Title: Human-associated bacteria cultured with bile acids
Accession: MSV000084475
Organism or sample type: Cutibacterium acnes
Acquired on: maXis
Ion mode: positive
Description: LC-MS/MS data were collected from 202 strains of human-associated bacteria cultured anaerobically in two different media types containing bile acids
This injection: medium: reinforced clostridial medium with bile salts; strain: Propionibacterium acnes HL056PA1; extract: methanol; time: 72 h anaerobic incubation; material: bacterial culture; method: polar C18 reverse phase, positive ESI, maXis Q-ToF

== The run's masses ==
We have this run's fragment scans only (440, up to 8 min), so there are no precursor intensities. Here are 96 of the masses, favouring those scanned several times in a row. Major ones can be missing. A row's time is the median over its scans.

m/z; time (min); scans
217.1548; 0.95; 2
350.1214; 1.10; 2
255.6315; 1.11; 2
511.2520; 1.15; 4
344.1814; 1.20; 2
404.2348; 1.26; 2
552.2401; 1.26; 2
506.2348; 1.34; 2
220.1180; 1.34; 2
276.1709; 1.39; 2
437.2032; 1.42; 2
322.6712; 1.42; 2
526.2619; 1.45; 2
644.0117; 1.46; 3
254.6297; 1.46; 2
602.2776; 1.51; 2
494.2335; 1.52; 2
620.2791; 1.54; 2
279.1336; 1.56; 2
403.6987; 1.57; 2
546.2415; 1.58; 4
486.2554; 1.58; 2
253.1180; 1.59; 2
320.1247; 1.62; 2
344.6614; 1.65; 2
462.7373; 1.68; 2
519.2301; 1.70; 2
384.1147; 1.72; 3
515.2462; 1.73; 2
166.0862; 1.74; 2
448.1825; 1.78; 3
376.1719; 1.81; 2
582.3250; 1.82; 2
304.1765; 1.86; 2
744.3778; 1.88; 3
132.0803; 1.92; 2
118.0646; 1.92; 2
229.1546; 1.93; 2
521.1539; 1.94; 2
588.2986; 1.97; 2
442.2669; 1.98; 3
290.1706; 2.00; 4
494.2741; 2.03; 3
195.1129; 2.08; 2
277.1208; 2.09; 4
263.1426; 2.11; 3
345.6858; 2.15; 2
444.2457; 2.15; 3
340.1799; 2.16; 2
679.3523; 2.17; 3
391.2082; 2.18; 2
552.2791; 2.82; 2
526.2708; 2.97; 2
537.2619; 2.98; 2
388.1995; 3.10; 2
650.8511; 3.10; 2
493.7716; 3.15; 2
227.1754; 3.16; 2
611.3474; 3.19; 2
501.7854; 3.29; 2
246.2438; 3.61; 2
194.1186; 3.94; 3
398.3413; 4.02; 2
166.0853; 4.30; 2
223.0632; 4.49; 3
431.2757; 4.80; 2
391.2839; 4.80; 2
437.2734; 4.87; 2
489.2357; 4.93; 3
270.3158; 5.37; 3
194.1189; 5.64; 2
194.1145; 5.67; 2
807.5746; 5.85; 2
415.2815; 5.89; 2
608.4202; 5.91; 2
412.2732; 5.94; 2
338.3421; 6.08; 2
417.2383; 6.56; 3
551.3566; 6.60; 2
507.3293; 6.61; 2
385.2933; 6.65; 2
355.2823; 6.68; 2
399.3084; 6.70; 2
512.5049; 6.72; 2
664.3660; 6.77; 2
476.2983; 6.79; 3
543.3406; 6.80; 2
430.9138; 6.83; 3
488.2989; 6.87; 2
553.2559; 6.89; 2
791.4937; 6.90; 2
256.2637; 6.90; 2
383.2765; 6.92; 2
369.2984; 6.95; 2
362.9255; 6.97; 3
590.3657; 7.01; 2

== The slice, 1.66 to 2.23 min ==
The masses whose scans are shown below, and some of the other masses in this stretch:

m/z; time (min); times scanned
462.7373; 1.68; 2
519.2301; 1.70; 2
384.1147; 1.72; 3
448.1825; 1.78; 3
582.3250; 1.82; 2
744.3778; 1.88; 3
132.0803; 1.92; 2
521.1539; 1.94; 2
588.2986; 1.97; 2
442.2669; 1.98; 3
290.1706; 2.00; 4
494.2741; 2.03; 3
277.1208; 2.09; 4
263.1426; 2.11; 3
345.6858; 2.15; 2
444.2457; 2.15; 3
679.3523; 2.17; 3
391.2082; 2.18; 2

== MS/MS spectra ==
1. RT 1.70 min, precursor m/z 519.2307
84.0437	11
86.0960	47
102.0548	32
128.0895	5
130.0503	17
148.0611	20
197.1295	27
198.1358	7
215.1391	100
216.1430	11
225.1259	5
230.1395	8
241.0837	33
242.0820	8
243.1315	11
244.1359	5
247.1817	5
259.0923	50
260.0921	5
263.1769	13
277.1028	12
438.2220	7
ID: Likely formula C21H34N4O11 ([M+H]+, ion C21H35N4O11+).
Candidates for C21H34N4O11 [M+H]+, with the chance of each:
CC(C)CC(NC(=O)C(N)CCC(=O)O)C(=O)NC(CCC(=O)O)C(=O)NC(CCC(=O)O)C(=O)O (in silico) (15%)
other (85%)

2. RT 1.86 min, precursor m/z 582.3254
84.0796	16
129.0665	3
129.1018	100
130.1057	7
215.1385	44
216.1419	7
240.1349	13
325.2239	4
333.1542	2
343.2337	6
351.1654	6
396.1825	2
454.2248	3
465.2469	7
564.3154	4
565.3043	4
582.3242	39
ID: Likely formula C26H43N7O8 ([M+H]+, ion C26H44N7O8+).

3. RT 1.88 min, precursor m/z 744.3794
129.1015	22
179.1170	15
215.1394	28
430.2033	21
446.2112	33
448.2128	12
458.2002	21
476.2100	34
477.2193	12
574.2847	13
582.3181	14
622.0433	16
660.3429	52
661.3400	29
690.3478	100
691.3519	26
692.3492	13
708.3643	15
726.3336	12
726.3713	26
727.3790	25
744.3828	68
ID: Formula C43H51F2N3O6 ([M+H]+), rings plus double bonds: 19. No structure assigned.

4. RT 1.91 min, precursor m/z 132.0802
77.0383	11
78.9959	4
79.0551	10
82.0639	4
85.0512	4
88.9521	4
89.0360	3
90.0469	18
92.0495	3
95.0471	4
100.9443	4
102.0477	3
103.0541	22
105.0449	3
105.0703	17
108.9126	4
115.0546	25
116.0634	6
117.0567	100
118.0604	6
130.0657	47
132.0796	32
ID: The ion is C9H10N+. May be an in-source fragment.

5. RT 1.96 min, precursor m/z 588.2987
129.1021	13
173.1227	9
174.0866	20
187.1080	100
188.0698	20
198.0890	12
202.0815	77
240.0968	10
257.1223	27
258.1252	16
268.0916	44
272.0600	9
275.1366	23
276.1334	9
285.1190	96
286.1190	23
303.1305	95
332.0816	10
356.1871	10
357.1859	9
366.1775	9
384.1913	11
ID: Likely formula C24H41N7O10 ([M+H]+, ion C24H42N7O10+).

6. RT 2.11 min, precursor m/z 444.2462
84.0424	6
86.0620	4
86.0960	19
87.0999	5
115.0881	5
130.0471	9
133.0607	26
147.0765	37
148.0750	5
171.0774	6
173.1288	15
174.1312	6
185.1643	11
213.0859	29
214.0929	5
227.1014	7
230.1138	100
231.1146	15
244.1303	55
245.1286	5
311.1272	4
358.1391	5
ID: Fragments: 230.1138 C9H16N3O4+, 147.0765 C5H11N2O3+. Likely formula C19H33N5O7 ([M+H]+, ion C19H34N5O7+).

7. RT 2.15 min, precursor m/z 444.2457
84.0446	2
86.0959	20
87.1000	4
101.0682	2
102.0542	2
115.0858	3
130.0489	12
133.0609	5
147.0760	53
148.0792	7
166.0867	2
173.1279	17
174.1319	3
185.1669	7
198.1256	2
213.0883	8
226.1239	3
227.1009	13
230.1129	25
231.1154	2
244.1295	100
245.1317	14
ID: Fragment formulas: 244.1295 C10H18N3O4+, 230.1129 C9H16N3O4+, 147.0760 C5H11N2O3+, 86.0959 C5H12N+. Likely formula C19H33N5O7 ([M+H]+, ion C19H34N5O7+).
Candidates for C19H33N5O7 [M+H]+, with the chance of each:
CCC(C)C(NC(=O)C(N)CO)C(=O)N1CCCC1C(=O)NC(CCC(N)=O)C(=O)O (in silico) (13%)
CC(C)CC(NC(=O)C(N)CO)C(=O)N1CCCC1C(=O)NC(CCC(N)=O)C(=O)O (in silico) (6%)
other (81%)

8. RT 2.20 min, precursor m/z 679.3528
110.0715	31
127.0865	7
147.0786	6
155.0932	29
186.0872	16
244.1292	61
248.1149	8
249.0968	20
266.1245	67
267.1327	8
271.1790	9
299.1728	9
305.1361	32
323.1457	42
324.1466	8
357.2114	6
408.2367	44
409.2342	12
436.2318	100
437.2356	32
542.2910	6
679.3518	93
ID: Likely formula C29H46N10O9 ([M+H]+, ion C29H47N10O9+). Class: Polypeptides.
Candidates for C29H46N10O9 [M+H]+, with the chance of each:
CC(C)CC(NC(=O)CNC(=O)C(CCC(N)=O)NC(=O)C(N)Cc1cnc[nH]1)C(=O)N1CCCC1C(=O)NC(CCC(N)=O)C(=O)O (46%)
CCC(C)C(NC(=O)CNC(=O)C(CCC(N)=O)NC(=O)C(N)Cc1cnc[nH]1)C(=O)N1CCCC1C(=O)NC(CCC(N)=O)C(=O)O (in silico) (5%)
other (49%)

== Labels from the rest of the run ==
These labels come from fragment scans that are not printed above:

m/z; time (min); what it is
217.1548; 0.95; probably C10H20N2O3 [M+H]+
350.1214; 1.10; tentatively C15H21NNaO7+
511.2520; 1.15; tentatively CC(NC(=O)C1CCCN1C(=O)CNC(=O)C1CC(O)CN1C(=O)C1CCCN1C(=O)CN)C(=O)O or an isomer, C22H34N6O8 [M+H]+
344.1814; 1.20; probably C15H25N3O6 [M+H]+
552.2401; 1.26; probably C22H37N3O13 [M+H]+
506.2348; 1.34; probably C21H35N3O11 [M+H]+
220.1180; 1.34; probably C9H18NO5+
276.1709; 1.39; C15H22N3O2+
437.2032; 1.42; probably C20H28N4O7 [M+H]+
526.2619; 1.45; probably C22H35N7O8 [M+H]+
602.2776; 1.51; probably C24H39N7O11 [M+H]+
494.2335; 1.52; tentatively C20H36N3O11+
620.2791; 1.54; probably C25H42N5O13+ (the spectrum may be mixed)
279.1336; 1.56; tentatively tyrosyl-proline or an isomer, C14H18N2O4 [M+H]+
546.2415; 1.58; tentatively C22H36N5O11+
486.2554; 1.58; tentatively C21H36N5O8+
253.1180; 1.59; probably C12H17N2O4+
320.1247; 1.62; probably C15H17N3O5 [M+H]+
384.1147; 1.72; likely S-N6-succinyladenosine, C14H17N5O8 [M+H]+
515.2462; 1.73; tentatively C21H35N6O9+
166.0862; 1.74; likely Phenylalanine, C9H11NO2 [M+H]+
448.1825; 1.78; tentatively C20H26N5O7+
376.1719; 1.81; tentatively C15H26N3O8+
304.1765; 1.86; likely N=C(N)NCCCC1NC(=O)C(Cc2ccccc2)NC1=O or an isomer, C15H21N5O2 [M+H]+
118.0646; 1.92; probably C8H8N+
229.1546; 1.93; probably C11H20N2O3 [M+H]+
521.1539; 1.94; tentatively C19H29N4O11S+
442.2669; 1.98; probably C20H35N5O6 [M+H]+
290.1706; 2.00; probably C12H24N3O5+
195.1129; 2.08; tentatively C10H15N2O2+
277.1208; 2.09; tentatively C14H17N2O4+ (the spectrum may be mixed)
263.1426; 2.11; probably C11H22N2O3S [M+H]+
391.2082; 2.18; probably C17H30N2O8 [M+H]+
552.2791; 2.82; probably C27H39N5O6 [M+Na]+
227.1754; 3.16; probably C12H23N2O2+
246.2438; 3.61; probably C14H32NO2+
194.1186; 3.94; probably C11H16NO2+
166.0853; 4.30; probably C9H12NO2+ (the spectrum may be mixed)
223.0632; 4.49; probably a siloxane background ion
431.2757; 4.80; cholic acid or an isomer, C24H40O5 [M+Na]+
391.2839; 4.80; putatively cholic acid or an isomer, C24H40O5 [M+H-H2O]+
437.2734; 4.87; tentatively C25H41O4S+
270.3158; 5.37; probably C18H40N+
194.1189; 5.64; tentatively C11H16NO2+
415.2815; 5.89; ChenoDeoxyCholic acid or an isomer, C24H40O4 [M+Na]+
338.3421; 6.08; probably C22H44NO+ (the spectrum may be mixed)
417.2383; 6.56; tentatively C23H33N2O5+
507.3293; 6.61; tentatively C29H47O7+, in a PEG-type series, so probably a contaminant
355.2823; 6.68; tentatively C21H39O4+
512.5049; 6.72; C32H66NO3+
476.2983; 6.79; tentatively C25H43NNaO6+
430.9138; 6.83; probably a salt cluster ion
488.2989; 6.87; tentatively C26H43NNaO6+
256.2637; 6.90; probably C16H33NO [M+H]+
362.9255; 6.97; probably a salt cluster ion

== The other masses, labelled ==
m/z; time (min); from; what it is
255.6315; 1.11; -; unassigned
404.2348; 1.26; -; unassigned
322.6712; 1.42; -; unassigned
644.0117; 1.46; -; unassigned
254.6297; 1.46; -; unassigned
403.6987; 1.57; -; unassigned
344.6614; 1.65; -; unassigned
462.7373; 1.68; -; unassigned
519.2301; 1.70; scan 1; probably C21H34N4O11 [M+H]+
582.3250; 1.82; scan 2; probably C26H43N7O8 [M+H]+
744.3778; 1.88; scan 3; probably C43H51F2N3O6 [M+H]+
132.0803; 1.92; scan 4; C9H10N+
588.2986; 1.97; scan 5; probably C24H41N7O10 [M+H]+
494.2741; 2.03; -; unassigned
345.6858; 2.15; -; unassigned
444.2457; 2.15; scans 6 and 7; probably C19H33N5O7 [M+H]+
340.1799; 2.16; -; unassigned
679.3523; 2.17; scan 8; probably C29H46N10O9 [M+H]+
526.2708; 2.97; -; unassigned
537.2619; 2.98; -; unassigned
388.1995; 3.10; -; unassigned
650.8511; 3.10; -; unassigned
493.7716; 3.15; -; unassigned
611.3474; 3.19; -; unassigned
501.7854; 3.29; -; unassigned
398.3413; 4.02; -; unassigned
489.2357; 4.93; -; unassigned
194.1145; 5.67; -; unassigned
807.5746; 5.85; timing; probably [2M+Na]+ of the molecule that gives 415.2815 (ChenoDeoxyCholic acid or an isomer)
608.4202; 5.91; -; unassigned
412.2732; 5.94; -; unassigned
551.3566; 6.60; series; probably a PEG-type polymer or detergent, one of a series with steps of C2H4O
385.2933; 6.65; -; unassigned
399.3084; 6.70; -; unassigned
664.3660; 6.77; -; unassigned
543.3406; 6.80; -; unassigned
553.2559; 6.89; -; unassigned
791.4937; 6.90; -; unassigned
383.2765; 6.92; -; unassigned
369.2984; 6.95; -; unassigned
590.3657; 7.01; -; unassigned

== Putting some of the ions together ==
- At 5.89 min, 2 masses probably come from one molecule, ChenoDeoxyCholic acid or an isomer (C24H40O4): 415.2815 [M+Na]+ and 807.5746 [2M+Na]+.